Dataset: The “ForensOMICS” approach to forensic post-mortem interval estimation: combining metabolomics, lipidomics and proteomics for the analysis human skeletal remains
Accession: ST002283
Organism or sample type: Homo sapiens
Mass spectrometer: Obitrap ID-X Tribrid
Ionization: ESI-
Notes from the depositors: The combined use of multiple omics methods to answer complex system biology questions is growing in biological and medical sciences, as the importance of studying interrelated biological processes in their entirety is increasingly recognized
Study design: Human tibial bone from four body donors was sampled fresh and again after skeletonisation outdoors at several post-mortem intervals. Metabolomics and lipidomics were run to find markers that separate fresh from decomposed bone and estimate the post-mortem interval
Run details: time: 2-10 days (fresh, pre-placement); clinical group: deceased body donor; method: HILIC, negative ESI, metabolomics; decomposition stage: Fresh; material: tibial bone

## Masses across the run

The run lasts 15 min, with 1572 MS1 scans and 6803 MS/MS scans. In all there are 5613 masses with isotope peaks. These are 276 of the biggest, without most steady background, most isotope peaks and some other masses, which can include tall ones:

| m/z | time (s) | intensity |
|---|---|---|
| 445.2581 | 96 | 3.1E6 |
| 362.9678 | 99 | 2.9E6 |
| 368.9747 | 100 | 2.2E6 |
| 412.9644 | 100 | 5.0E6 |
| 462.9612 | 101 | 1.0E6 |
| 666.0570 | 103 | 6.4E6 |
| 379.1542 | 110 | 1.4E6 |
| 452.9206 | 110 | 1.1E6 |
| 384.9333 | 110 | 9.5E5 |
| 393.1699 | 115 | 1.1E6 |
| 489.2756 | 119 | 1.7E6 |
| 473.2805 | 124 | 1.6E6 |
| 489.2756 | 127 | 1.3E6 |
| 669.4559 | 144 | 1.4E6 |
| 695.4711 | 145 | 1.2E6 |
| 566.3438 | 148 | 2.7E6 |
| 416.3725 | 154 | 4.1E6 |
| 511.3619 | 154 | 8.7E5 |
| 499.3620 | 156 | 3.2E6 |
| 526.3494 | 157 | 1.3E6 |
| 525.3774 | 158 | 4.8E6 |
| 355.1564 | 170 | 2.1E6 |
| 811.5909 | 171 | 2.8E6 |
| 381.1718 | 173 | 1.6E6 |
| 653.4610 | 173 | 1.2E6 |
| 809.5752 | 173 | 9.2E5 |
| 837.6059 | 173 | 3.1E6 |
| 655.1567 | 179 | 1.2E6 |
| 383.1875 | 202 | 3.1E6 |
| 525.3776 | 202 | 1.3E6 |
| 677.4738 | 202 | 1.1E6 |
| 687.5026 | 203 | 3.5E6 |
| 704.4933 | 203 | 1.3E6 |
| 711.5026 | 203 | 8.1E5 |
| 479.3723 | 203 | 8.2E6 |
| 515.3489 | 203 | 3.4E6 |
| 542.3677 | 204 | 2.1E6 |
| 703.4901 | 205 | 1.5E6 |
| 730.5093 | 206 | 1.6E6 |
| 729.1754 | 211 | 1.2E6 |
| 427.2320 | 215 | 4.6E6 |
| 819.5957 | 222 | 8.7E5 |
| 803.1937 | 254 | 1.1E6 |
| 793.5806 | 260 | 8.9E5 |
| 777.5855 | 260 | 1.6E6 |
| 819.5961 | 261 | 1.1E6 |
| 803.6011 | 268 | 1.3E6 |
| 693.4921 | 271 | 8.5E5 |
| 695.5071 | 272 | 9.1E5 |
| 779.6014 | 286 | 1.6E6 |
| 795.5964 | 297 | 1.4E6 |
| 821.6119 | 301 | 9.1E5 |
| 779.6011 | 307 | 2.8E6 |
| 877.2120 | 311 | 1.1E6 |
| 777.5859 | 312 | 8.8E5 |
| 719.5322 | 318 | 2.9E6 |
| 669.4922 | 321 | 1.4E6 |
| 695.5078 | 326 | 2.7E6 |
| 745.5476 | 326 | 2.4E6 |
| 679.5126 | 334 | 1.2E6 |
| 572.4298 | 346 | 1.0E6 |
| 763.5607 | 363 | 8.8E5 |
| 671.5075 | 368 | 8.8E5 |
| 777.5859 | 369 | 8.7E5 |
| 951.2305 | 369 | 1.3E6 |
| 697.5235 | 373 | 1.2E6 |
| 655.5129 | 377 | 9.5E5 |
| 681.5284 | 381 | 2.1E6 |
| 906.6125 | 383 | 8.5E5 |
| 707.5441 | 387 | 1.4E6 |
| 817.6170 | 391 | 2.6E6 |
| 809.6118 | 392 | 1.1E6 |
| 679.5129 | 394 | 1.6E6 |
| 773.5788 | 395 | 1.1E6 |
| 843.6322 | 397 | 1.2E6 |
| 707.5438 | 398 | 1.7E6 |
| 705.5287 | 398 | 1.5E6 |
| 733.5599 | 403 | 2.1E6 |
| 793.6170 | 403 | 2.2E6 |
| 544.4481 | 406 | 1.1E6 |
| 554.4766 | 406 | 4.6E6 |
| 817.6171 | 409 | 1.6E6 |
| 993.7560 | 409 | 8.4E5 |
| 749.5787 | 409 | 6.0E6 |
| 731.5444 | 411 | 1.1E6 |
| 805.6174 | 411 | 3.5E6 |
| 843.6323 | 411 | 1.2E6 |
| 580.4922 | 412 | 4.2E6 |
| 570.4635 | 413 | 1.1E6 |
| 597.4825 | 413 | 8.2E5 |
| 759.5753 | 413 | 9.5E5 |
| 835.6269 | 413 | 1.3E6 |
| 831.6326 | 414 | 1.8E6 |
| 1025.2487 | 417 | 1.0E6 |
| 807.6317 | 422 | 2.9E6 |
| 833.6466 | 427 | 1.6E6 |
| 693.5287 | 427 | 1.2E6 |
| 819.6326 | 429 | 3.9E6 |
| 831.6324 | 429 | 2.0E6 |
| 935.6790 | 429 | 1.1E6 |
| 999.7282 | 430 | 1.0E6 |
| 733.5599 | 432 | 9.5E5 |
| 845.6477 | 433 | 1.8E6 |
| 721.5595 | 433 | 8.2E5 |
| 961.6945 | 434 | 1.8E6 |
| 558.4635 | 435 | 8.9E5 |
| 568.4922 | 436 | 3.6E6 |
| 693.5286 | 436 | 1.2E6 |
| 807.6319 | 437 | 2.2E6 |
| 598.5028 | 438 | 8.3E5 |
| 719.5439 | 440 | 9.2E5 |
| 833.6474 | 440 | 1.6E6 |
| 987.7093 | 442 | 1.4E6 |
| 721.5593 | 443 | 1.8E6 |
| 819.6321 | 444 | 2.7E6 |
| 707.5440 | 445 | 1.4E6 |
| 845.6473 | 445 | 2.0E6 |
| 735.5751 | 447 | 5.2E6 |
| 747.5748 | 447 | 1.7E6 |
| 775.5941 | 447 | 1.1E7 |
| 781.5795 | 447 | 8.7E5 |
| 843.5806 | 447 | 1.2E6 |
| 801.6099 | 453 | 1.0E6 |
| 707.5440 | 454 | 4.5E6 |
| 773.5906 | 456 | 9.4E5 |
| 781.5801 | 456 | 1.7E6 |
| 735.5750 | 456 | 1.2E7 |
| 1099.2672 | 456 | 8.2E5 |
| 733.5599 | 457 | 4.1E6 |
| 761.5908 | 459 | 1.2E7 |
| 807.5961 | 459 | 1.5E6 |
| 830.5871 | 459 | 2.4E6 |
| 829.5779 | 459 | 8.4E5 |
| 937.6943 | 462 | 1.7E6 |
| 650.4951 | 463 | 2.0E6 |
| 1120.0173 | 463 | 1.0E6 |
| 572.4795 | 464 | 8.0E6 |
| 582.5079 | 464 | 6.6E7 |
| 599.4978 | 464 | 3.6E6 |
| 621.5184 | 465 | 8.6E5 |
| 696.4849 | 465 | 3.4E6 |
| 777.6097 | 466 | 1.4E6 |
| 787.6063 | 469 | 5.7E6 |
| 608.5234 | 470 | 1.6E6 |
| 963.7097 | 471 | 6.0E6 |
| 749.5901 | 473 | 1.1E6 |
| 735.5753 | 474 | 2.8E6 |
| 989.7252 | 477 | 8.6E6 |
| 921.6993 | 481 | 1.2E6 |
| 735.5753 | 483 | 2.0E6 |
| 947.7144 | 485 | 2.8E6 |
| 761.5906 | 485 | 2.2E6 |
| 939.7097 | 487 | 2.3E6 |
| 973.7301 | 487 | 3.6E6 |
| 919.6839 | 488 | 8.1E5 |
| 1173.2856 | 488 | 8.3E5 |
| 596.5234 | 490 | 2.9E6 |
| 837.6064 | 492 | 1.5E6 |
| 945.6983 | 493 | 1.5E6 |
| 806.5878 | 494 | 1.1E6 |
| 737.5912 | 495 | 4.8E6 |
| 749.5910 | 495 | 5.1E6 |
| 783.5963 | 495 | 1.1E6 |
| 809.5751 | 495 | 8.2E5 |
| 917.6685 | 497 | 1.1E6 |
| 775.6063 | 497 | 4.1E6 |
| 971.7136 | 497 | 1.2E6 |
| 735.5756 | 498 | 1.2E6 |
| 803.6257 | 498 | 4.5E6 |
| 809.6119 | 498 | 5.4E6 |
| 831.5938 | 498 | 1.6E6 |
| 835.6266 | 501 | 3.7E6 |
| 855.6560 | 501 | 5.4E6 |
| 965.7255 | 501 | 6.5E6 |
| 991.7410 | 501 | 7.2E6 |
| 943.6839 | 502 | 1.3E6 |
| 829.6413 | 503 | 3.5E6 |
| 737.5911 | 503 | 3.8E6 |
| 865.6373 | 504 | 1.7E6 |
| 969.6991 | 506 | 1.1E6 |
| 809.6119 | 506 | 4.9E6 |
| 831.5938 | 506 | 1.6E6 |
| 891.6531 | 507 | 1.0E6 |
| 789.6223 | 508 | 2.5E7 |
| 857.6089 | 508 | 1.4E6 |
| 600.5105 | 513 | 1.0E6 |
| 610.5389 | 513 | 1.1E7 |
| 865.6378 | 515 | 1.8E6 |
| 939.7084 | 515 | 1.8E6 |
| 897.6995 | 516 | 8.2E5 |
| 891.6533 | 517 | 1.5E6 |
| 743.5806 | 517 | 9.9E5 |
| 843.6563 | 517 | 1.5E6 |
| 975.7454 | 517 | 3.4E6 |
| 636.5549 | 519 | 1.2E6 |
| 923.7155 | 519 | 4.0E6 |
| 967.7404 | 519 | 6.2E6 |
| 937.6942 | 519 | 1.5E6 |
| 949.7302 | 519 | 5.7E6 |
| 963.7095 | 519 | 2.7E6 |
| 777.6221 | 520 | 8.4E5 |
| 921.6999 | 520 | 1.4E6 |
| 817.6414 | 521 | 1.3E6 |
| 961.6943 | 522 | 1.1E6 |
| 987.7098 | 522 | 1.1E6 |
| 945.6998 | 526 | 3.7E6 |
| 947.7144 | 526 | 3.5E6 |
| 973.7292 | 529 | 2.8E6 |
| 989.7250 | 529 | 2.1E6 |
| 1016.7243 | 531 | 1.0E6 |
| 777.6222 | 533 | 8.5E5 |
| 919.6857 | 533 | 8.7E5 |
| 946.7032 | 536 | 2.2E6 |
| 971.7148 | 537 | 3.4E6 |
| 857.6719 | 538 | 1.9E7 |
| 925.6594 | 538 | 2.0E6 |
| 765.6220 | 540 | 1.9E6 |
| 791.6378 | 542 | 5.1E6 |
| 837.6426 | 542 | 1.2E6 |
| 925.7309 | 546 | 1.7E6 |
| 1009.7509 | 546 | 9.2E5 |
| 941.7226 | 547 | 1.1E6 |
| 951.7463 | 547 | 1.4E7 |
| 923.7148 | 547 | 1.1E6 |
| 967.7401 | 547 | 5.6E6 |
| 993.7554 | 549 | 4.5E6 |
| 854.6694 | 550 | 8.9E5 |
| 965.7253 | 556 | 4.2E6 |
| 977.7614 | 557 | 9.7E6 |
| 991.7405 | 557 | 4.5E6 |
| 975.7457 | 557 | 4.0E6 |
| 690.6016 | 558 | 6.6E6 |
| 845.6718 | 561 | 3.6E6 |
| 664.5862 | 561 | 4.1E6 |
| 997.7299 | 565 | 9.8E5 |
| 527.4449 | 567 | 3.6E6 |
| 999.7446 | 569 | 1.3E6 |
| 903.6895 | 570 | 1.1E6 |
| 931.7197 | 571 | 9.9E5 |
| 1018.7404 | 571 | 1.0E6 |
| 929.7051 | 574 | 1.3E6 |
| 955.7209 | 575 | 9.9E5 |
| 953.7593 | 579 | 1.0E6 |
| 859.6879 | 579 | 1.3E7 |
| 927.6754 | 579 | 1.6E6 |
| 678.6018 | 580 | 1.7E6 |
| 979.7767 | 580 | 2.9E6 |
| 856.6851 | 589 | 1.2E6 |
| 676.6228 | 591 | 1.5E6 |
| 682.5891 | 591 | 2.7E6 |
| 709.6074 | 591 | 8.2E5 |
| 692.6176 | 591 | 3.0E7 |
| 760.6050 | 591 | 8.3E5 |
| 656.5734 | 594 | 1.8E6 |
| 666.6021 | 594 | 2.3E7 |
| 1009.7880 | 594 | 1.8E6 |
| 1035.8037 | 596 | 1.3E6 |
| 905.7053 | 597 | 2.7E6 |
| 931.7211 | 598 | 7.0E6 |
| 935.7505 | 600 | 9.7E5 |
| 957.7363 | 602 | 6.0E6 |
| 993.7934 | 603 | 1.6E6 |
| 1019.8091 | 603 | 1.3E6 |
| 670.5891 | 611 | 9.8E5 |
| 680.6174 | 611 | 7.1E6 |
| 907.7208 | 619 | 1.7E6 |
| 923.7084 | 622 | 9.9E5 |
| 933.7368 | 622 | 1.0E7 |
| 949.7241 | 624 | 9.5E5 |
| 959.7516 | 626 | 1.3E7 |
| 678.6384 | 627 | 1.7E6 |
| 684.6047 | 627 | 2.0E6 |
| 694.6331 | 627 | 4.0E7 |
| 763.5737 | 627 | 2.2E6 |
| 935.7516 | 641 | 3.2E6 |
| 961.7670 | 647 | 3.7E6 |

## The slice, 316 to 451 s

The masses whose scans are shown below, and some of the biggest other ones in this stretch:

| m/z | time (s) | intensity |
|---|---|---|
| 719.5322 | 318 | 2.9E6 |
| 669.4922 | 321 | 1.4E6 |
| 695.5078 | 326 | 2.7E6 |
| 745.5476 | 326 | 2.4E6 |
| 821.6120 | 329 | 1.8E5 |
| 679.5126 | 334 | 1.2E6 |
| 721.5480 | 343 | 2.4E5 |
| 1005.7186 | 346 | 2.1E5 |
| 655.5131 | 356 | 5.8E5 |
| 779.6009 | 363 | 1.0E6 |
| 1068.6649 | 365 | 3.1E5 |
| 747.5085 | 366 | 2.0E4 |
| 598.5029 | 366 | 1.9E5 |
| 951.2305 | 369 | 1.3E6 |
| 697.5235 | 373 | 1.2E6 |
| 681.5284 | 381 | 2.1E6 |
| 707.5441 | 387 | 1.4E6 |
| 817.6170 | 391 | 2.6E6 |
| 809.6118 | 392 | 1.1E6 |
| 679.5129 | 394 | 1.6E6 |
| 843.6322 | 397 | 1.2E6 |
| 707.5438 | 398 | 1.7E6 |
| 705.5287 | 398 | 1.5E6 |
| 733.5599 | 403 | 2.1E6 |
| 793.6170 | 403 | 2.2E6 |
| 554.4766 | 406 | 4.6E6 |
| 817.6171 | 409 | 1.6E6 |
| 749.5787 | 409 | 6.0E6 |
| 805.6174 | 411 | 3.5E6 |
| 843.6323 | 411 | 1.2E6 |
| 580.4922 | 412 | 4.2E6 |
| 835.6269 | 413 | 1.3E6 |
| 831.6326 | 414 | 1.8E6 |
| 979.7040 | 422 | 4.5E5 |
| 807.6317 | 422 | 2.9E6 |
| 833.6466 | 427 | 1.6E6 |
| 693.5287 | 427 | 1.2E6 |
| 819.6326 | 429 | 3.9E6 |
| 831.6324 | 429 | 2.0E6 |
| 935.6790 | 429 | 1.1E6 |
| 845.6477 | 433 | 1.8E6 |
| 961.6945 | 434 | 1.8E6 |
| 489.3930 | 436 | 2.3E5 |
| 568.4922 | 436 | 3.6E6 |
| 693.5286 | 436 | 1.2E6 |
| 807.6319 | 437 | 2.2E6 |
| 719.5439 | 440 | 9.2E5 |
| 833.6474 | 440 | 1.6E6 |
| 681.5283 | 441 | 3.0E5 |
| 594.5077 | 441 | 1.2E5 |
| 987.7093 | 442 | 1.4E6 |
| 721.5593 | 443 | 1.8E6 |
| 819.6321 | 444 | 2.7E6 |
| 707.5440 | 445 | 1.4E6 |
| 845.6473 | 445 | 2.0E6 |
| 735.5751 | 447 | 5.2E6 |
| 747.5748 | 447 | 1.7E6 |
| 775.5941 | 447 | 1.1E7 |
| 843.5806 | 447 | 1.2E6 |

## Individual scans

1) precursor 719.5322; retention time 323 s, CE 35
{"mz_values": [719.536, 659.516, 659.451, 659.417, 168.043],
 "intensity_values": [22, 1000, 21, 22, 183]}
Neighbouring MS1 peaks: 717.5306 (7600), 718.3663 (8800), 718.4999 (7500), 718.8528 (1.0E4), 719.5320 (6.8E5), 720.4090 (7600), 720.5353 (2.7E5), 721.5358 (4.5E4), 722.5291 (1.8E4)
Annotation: Fragments are those of a sphingomyelin. Mass fits SM 32:1;O2, C37H75N2O6P, as [M+HCOO]-.

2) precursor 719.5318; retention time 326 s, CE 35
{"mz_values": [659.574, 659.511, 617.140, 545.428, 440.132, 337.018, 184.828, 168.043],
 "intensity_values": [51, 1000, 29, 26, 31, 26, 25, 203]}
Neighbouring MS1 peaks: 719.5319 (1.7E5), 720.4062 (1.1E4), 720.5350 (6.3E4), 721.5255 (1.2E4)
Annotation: SM 32:1;O2, C37H75N2O6P, [M+HCOO]-; sphingomyelin by its class-specific fragments. Sum composition; the individual chains are not resolved.
Annotated peaks:
168.043 = C4H11NO4P-
659.511 = C36H72N2O6P- (C2H4O2 lost)

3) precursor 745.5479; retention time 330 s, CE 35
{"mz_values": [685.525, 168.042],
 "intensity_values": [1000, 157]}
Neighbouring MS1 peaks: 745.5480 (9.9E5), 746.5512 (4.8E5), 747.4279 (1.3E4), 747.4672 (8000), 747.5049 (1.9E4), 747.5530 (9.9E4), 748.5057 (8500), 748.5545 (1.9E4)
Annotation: Lipid SM 34:2;O2 (C39H77N2O6P, [M+HCOO]-); chains and positions are not fixed. Confidence 0.95.
Annotated peaks:
168.042 = C4H11NO4P-
685.525 = C38H74N2O6P- (C2H4O2 lost)

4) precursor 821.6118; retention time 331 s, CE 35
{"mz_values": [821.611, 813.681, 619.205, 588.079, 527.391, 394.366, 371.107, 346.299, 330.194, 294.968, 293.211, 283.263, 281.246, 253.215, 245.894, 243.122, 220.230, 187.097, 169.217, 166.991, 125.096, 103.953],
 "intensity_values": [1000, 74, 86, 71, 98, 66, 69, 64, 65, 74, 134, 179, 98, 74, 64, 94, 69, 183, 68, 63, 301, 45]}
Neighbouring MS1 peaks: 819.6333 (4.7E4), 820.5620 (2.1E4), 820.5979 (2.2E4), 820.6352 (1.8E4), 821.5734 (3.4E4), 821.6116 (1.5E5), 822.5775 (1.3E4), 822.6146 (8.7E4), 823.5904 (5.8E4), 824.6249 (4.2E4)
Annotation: Ion formula probably C48H85O10-. Another ion of the same compound would help confirm this. Confidence 0.74.
Annotated peaks:
125.096 = C8H13O-
187.097 = C9H15O4-
243.122 = C12H19O5-
253.215 = C16H29O2-
281.246 = C18H33O2-
283.263 = C18H35O2-
293.211 = C18H29O3-
527.391 = C30H55O7-
821.611 = precursor

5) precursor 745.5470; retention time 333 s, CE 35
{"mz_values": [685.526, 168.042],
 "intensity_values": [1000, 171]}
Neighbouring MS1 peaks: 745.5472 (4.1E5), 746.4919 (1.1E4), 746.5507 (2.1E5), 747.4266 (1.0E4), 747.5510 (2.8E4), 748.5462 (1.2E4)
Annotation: Level 3: SM 34:2;O2 | C39H77N2O6P | [M+HCOO]-.
Annotated peaks:
168.042 = C4H11NO4P-
685.526 = C38H74N2O6P- (C2H4O2 lost)

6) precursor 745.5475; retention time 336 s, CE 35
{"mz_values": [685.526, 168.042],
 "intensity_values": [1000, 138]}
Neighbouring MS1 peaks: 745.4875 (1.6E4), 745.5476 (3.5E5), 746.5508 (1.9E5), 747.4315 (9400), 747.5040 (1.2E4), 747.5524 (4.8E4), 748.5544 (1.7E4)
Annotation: SM 34:2;O2, C39H77N2O6P, [M+HCOO]-; sphingomyelin by its class-specific fragments.
Annotated peaks:
168.042 = C4H11NO4P-
685.526 = C38H74N2O6P- (C2H4O2 lost)

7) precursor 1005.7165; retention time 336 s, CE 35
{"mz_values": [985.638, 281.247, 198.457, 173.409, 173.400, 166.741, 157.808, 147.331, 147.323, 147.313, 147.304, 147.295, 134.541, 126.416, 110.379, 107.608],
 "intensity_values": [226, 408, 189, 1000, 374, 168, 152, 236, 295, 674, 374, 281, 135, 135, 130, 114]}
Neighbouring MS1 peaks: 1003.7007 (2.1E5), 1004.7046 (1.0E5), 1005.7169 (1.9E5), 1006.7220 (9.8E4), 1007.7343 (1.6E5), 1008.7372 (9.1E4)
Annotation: Ion formula probably C58H102O11P-. Some main peaks are unassigned, so the spectrum may be mixed.

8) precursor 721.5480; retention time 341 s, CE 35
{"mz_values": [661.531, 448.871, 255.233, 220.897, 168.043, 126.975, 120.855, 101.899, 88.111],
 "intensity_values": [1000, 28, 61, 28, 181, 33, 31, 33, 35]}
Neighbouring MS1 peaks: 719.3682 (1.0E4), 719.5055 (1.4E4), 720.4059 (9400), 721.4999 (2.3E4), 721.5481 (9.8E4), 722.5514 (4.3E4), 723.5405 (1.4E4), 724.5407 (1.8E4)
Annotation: sphingomyelin; SM 32:0;O2; C37H77N2O6P; [M+HCOO]-. Only the total of carbons and double bonds is known.
Annotated peaks:
255.233 = C16H31O2-

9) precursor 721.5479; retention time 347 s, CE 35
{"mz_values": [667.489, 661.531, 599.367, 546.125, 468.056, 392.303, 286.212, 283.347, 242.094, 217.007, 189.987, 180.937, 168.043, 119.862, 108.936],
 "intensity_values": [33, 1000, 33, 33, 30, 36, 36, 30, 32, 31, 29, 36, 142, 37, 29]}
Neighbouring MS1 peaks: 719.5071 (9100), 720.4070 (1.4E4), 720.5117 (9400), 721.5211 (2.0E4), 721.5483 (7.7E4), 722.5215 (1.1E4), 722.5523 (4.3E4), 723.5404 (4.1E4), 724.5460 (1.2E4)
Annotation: Fragments are those of a sphingomyelin. Mass fits SM 32:0;O2, C37H77N2O6P, as [M+HCOO]-.
Annotated peaks:
168.043 = C4H11NO4P-

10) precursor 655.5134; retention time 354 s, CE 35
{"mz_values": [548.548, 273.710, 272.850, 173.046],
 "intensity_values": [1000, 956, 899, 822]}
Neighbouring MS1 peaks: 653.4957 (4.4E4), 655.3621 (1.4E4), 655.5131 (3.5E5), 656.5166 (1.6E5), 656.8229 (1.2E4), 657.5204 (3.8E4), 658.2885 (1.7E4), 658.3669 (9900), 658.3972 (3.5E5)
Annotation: Reads as inorganic or metal-containing ion. Confidence 0.65.

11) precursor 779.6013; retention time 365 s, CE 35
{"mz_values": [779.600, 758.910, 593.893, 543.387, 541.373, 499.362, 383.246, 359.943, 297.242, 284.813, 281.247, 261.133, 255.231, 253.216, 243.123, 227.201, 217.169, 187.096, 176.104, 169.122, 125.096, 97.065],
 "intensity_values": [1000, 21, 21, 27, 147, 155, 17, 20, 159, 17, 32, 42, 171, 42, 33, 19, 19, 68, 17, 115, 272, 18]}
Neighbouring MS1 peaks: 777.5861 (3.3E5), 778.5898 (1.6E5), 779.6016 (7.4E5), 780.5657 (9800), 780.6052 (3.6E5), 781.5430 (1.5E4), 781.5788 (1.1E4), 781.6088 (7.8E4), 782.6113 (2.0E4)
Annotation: Ion C46H83O9-, likely [M-H]- of C46H84O9; structure open. Confidence 0.94.
Annotated peaks:
97.065 = C6H9O-
125.096 = C8H13O-
169.122 = C10H17O2-
187.096 = C9H15O4-
227.201 = C14H27O2-
243.123 = C12H19O5-
253.216 = C16H29O2-
255.231 = C16H31O2-
261.133 = C12H21O6-
281.247 = C18H33O2-
297.242 = C18H33O3-
383.246 = C21H35O6-
499.362 = C28H51O7-
541.373 = C30H53O8-
543.387 = C30H55O8-
779.600 = precursor

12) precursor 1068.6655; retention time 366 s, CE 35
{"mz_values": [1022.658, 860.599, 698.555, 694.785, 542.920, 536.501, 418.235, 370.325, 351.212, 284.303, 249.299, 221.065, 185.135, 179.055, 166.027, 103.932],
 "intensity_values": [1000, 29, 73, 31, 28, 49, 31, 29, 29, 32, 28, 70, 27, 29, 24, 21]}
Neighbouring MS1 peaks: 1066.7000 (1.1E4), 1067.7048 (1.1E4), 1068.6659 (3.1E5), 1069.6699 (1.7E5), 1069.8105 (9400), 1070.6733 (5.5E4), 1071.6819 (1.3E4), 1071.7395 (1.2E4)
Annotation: Composition C53H98NO20-; not identified further. Confidence 0.99. Likely class: Sphingolipids.
Annotated peaks:
221.065 = C8H13O7-
698.555 = C40H76NO8-
1022.658 = C52H96NO18- (CH2O2 lost)

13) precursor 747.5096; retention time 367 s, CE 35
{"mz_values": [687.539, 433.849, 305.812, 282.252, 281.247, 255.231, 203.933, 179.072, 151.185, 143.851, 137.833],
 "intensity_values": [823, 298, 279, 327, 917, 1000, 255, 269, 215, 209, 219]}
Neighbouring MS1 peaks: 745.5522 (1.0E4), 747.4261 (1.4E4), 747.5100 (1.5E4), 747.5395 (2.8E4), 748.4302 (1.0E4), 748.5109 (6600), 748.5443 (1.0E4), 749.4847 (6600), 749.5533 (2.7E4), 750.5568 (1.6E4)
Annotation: Composition C40H76O10P-; not identified further. This scan alone may not settle the call. The spectrum may be mixed.

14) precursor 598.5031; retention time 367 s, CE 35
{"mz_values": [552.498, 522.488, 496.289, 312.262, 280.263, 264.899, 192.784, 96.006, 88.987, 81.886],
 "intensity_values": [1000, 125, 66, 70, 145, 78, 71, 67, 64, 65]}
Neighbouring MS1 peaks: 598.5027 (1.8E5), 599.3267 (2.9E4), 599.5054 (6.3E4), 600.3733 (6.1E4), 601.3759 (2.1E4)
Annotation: Composition C35H68NO6-; not identified further. Confidence 1.00.
Annotated peaks:
88.987 = C2HO4-
280.263 = C18H34NO-
522.488 = C33H64NO3- (C2H4O3 lost)
552.498 = C34H66NO4- (CH2O2 lost)

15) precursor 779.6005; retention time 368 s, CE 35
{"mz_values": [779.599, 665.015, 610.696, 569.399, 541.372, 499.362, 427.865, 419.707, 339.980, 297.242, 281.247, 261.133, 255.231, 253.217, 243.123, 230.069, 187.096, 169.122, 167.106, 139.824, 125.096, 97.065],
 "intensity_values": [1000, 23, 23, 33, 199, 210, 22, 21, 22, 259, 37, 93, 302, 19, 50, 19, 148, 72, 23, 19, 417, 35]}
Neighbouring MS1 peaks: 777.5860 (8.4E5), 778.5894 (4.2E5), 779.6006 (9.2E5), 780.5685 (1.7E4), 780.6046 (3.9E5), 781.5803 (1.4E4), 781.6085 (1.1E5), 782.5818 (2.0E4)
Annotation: Ion C46H83O9-, likely [M-H]- of C46H84O9; structure open. Confidence 0.97.
Annotated peaks:
97.065 = C6H9O-
125.096 = C8H13O-
167.106 = C10H15O2-
169.122 = C10H17O2-
187.096 = C9H15O4-
243.123 = C12H19O5-
253.217 = C16H29O2-
255.231 = C16H31O2-
261.133 = C12H21O6-
281.247 = C18H33O2-
297.242 = C18H33O3-
499.362 = C28H51O7-
541.372 = C30H53O8-
569.399 = C32H57O8-
779.599 = precursor

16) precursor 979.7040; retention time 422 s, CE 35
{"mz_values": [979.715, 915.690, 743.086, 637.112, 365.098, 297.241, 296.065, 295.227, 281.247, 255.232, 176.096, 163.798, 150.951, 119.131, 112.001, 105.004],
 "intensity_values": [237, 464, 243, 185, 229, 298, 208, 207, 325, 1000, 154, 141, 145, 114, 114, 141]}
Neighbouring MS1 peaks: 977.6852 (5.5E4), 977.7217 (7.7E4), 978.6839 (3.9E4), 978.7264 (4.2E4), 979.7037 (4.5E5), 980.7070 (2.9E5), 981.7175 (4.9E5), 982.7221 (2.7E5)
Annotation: Mass differences fit CH2O2 + H2O to 915.690. No confident formula. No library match.

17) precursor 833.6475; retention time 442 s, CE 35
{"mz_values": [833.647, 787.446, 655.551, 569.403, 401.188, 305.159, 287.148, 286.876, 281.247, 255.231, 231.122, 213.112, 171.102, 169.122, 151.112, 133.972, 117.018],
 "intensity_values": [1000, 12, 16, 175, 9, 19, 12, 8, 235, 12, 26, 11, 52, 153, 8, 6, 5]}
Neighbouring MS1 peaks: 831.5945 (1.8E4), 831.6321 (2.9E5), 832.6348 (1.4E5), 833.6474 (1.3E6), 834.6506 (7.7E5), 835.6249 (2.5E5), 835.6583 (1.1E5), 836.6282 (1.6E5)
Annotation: Ion formula probably C50H89O9-.
Annotated peaks:
169.122 = C10H17O2-
171.102 = C9H15O3-
213.112 = C11H17O4-
231.122 = C11H19O5-
255.231 = C16H31O2-
281.247 = C18H33O2-
287.148 = C14H23O6-
305.159 = C14H25O7-
569.403 = C32H57O8-
655.551 = C39H75O7-
833.647 = precursor

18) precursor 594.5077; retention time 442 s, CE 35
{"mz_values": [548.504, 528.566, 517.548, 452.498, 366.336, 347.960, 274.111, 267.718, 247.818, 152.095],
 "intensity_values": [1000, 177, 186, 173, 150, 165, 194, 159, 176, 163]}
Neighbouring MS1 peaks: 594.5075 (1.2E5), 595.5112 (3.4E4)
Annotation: Ion formula probably C36H68NO5-. Confidence 0.69.
Annotated peaks:
366.336 = C23H44NO2-
548.504 = C35H66NO3- (CH2O2 lost)

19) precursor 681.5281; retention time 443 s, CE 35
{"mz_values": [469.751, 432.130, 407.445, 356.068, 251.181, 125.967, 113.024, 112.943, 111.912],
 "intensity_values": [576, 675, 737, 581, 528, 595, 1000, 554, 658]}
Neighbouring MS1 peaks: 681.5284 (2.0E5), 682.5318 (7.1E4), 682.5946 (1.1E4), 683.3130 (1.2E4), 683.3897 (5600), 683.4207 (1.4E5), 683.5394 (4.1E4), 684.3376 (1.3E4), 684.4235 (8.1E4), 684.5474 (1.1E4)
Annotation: Reads as inorganic or metal-containing ion. This scan alone may not settle the call. Confidence 0.78.

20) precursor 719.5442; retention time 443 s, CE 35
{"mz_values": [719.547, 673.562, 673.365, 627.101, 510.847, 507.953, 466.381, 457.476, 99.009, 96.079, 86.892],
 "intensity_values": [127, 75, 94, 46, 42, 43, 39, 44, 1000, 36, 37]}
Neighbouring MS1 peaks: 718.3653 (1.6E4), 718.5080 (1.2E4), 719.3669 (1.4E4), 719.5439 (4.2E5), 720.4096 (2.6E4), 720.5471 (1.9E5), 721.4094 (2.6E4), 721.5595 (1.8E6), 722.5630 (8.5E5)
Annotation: Ion formula probably C43H75O8-.
Annotated peaks:
99.009 = C4H3O3-
457.476 = C33H61-
719.547 = precursor

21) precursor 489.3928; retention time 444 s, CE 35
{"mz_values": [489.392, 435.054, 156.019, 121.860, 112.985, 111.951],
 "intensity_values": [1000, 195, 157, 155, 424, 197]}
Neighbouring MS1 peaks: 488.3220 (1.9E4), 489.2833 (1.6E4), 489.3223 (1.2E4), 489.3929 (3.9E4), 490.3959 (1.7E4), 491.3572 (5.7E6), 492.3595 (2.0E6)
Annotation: Ion formula probably C31H53O4-. This scan alone may not settle the call. Some main peaks are unassigned, so the spectrum may be mixed.

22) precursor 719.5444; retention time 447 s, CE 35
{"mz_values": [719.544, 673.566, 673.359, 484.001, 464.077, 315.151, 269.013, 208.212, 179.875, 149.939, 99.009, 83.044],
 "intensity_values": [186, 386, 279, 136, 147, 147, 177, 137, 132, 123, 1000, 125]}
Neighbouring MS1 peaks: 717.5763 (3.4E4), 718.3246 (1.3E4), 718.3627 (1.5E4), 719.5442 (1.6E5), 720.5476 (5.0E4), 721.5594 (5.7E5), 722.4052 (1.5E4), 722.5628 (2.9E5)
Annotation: Ion formula probably C43H75O8-. This scan alone may not settle the call. Some main peaks are unassigned, so the spectrum may be mixed.

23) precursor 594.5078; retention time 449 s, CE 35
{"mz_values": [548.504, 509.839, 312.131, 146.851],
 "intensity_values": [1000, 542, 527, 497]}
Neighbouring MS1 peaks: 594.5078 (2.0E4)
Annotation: Ion formula probably C36H68NO5-. Some main peaks are unassigned, so the spectrum may be mixed.

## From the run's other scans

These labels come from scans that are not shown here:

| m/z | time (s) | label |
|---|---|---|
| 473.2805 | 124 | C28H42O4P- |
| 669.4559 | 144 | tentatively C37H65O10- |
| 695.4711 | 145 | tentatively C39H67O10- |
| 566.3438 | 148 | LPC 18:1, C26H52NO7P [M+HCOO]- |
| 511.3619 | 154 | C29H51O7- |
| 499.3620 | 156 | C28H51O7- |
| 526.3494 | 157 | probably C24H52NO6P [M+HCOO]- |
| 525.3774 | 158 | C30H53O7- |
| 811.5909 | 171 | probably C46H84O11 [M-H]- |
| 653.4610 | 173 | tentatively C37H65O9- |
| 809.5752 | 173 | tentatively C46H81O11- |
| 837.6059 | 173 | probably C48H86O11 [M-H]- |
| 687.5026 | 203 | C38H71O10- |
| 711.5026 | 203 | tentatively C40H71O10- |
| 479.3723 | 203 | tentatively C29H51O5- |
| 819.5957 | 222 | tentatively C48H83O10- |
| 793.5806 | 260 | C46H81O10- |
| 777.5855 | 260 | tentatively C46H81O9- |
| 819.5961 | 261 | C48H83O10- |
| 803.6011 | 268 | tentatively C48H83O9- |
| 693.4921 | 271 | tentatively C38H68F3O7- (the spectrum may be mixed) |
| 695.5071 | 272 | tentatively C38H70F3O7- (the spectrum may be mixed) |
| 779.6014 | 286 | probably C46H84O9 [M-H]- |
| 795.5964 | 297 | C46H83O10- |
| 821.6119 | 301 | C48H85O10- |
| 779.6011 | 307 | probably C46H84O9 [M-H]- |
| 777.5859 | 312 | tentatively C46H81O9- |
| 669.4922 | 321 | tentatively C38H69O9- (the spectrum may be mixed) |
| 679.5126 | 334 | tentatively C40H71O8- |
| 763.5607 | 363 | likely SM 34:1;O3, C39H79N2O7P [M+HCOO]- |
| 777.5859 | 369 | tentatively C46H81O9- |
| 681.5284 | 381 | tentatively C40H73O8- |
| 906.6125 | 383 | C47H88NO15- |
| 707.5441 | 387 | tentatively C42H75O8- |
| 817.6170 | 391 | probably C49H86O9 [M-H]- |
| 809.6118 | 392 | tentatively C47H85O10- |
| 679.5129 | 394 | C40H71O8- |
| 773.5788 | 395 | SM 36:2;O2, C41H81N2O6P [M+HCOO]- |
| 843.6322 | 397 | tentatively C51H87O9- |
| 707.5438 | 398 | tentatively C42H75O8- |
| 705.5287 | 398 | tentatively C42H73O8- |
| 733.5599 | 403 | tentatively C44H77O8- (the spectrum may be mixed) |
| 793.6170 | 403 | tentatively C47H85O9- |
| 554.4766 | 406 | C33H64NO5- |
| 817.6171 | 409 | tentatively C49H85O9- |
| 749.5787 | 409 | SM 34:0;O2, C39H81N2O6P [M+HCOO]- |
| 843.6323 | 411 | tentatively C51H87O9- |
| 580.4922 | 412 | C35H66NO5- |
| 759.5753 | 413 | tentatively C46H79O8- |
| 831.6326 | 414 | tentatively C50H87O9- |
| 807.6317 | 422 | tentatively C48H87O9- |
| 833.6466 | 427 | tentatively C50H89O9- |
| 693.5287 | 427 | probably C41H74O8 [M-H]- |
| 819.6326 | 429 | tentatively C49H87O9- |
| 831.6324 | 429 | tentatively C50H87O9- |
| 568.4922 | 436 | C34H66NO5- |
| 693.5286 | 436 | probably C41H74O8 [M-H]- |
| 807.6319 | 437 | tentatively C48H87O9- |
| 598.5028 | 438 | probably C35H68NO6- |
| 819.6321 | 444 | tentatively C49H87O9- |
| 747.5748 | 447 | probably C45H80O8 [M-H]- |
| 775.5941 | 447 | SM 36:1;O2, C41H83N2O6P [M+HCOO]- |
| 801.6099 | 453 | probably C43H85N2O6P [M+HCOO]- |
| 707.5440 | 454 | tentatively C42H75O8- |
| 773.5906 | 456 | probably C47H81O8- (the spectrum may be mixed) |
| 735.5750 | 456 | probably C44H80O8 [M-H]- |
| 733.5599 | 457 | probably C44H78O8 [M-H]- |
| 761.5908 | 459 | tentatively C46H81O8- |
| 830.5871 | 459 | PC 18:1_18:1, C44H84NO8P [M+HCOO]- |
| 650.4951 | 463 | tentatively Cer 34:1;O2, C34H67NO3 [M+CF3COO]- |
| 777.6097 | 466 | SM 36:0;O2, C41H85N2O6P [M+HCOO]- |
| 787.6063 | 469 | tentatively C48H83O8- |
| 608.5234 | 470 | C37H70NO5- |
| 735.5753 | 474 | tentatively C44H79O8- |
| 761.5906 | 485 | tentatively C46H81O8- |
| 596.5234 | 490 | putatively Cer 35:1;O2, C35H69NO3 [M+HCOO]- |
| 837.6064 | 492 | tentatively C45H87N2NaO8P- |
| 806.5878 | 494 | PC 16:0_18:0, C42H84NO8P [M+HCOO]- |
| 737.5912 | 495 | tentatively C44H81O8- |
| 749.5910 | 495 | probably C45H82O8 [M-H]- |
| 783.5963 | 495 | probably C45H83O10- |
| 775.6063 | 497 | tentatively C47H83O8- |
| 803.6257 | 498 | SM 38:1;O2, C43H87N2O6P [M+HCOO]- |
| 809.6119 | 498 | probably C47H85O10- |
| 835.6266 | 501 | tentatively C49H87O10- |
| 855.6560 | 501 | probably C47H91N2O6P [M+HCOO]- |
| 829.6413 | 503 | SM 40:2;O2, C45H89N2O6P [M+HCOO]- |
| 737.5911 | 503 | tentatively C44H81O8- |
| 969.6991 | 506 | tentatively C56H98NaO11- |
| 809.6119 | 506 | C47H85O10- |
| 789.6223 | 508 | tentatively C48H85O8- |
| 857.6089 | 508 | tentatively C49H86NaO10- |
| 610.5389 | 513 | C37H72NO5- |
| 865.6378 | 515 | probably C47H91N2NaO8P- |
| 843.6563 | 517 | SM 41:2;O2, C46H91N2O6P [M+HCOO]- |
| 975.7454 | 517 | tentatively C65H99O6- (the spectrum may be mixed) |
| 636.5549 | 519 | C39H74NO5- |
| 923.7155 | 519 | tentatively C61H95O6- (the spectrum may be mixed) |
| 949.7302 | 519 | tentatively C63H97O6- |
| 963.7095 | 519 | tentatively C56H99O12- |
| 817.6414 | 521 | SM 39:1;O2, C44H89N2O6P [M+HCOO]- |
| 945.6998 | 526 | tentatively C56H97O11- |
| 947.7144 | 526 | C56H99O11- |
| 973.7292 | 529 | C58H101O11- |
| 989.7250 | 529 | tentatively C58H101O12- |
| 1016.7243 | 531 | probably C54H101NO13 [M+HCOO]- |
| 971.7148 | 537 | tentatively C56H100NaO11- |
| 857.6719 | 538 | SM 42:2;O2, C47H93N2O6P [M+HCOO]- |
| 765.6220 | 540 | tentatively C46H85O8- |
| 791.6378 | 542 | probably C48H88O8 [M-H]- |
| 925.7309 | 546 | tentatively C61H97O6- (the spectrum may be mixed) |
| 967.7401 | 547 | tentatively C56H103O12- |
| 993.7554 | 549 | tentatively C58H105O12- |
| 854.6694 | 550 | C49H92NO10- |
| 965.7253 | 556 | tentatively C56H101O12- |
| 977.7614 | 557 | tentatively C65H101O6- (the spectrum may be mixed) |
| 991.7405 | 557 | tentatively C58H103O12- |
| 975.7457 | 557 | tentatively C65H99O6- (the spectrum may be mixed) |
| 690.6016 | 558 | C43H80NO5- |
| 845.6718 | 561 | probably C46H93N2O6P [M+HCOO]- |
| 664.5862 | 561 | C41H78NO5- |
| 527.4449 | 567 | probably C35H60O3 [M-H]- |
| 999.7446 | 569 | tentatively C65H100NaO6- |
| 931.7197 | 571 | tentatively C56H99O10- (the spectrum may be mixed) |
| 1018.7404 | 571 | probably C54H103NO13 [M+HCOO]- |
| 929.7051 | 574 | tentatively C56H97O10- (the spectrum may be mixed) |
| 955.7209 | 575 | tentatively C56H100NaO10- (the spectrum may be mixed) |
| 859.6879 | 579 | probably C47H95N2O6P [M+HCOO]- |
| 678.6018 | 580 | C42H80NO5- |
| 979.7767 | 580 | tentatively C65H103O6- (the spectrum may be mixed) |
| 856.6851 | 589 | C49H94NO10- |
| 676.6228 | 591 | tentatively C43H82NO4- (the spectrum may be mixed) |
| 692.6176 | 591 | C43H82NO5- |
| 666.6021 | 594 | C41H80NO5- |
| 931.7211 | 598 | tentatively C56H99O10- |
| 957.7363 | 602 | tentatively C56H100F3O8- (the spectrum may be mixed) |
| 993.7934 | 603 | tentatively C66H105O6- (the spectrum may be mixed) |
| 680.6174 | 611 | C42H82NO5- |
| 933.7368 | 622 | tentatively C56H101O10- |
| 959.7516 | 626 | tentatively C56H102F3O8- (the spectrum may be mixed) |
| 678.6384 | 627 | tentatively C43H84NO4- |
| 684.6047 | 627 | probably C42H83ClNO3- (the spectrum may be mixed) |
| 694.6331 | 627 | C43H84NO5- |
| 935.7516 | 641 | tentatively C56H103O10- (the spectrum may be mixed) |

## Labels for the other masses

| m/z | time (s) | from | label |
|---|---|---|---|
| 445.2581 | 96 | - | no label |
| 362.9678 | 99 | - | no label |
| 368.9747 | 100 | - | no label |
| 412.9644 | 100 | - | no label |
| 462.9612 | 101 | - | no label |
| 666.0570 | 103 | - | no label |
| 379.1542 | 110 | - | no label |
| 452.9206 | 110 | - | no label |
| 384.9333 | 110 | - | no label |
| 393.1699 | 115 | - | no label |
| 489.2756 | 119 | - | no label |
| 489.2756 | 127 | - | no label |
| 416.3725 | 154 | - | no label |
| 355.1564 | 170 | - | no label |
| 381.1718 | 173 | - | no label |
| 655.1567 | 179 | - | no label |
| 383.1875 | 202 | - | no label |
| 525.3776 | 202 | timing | probably [M+HCOO]- of the molecule that gives 479.3723 (tentatively C29H52O5) |
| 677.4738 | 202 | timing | probably [M+Cl]- of the molecule that gives 687.5026 (C37H70O8) |
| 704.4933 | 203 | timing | probably [M+NO3]- of the molecule that gives 687.5026 (C37H70O8) |
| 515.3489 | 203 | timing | probably [M+Cl]- of the molecule that gives 479.3723 (tentatively C29H52O5) |
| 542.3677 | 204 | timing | probably [M+NO3]- of the molecule that gives 479.3723 (tentatively C29H52O5) |
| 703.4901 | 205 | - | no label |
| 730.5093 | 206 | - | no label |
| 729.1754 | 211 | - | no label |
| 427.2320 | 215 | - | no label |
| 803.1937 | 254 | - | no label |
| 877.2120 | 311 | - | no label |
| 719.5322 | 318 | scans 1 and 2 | SM 32:1;O2, C37H75N2O6P [M+HCOO]- |
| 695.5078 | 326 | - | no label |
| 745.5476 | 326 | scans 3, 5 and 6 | SM 34:2;O2, C39H77N2O6P [M+HCOO]- |
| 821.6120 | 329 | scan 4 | tentatively C48H85O10- |
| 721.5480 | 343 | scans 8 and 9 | SM 32:0;O2, C37H77N2O6P [M+HCOO]- |
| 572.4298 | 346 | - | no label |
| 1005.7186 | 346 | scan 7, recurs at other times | tentatively C58H102O11P- (the spectrum may be mixed) (perhaps background, or a peak's tail) |
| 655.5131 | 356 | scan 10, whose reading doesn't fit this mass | no label |
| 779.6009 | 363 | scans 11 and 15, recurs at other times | probably C46H84O9 [M-H]- (perhaps background, or a peak's tail) |
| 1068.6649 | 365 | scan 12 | C53H98NO20- |
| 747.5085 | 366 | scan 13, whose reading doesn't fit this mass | no label |
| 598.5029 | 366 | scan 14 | C35H68NO6- |
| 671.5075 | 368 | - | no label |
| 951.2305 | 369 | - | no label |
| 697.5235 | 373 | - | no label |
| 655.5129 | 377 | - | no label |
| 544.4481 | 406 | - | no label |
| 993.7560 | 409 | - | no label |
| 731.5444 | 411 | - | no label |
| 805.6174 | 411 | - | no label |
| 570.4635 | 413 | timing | probably [M+Cl]- of the molecule that gives 580.4922 (C34H65NO3) |
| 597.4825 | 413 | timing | probably [M+NO3]- of the molecule that gives 580.4922 (C34H65NO3) |
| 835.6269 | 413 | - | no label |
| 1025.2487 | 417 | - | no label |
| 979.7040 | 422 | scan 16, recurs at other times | no label (perhaps background, or a peak's tail) |
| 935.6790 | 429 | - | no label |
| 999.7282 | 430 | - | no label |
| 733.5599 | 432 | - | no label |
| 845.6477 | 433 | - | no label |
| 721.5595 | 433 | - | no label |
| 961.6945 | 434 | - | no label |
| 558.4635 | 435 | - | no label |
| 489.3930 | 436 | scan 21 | tentatively C31H53O4- (the spectrum may be mixed) |
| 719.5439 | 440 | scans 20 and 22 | tentatively C43H75O8- |
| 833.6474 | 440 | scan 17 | tentatively C50H89O9- |
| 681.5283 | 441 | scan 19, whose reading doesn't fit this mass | no label |
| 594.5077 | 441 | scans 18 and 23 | tentatively C36H68NO5- |
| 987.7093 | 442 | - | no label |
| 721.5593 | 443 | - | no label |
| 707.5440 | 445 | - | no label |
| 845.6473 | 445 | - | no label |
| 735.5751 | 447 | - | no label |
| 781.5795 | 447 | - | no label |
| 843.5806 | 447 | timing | probably [M+HCOO+HCOONa]- of the molecule that gives 775.5941 (SM 36:1;O2) |
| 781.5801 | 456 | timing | probably [M+HCOO]- of the molecule that gives 735.5750 (C44H80O8) |
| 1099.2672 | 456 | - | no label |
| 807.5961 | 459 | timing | probably [M+HCOO]- of the molecule that gives 761.5908 (tentatively C46H82O8) |
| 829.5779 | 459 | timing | probably [M-H+HCOONa]- of the molecule that gives 761.5908 (tentatively C46H82O8) |
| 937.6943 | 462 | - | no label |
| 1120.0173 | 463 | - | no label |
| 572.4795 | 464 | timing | probably [M+Cl]- of the molecule that gives 650.4951 (tentatively Cer 34:1;O2) |
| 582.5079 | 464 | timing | probably [M+HCOO]- of the molecule that gives 650.4951 (tentatively Cer 34:1;O2) |
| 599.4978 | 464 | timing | probably [M+NO3]- of the molecule that gives 650.4951 (tentatively Cer 34:1;O2) |
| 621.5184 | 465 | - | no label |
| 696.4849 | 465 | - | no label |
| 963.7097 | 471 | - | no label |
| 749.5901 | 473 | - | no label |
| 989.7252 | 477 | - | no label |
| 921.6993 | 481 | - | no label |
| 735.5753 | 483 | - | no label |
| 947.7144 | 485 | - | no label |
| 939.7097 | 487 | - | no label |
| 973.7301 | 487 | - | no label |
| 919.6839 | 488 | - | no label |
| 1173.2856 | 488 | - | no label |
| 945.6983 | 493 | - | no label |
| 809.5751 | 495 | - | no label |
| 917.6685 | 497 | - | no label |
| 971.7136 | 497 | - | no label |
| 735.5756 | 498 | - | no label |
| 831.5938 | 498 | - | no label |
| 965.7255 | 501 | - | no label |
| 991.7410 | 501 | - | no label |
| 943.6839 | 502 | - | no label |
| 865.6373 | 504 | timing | probably [M-H+CH3COONa]- of the molecule that gives 829.6413 (SM 40:2;O2) |
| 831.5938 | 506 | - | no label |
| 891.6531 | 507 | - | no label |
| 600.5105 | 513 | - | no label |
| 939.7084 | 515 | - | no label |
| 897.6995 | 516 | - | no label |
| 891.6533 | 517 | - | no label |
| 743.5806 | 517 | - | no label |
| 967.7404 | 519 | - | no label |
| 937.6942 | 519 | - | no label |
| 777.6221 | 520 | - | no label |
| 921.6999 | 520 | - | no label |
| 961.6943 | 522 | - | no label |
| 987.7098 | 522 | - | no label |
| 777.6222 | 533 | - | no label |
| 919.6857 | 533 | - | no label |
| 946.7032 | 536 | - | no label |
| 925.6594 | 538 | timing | probably [M+HCOO+HCOONa]- of the molecule that gives 857.6719 (SM 42:2;O2) |
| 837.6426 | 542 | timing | probably [M+HCOO]- of the molecule that gives 791.6378 (C48H88O8) |
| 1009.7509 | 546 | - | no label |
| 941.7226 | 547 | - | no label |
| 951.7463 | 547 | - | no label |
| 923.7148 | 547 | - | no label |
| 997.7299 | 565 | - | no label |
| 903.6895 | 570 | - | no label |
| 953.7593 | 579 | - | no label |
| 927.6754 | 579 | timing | probably [M+HCOO+HCOONa]- of the molecule that gives 859.6879 (C47H95N2O6P) |
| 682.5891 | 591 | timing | probably [M+Cl]- of the molecule that gives 692.6176 (C42H81NO3) |
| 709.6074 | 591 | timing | probably [M+NO3]- of the molecule that gives 692.6176 (C42H81NO3) |
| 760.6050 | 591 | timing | probably [M+HCOO+HCOONa]- of the molecule that gives 692.6176 (C42H81NO3) |
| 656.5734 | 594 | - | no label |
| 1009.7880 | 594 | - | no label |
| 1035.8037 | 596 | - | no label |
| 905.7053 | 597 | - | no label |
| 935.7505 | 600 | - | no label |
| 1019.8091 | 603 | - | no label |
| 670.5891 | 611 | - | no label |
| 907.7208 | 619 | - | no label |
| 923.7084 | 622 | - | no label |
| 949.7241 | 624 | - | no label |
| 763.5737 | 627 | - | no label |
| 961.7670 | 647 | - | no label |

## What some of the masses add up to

- At 203 s, 3 masses probably come from one molecule, C37H70O8: 687.5026 [M+HCOO]-, 677.4738 [M+Cl]- and 704.4933 [M+NO3]-.
- At 203 s, 4 masses probably come from one molecule, C29H52O5: 479.3723 [M-H]-, 525.3776 [M+HCOO]-, 515.3489 [M+Cl]- and 542.3677 [M+NO3]-.
- At 412 s, 3 masses probably come from one molecule, C34H65NO3: 580.4922 [M+HCOO]-, 570.4635 [M+Cl]- and 597.4825 [M+NO3]-.
- At 447 s, 2 masses probably come from one molecule, SM 36:1;O2 (C41H83N2O6P): 775.5941 [M+HCOO]- and 843.5806 [M+HCOO+HCOONa]-.
- At 456 s, 2 masses probably come from one molecule, C44H80O8: 735.5750 [M-H]- and 781.5801 [M+HCOO]-.
- At 459 s, 3 masses probably come from one molecule, C46H82O8: 761.5908 [M-H]-, 807.5961 [M+HCOO]- and 829.5779 [M-H+HCOONa]-.
- At 463 s, 4 masses probably come from one molecule, tentatively Cer 34:1;O2 (C34H67NO3): 650.4951 [M+CF3COO]-, 582.5079 [M+HCOO]-, 572.4795 [M+Cl]- and 599.4978 [M+NO3]-.
- At 503 s, 2 masses probably come from one molecule, SM 40:2;O2 (C45H89N2O6P): 829.6413 [M+HCOO]- and 865.6373 [M-H+CH3COONa]-.
- At 538 s, 2 masses probably come from one molecule, SM 42:2;O2 (C47H93N2O6P): 857.6719 [M+HCOO]- and 925.6594 [M+HCOO+HCOONa]-.
- At 542 s, 2 masses probably come from one molecule, C48H88O8: 791.6378 [M-H]- and 837.6426 [M+HCOO]-.
- At 579 s, 2 masses probably come from one molecule, C47H95N2O6P: 859.6879 [M+HCOO]- and 927.6754 [M+HCOO+HCOONa]-.
- At 591 s, 4 masses probably come from one molecule, C42H81NO3: 692.6176 [M+HCOO]-, 682.5891 [M+Cl]-, 709.6074 [M+NO3]- and 760.6050 [M+HCOO+HCOONa]-.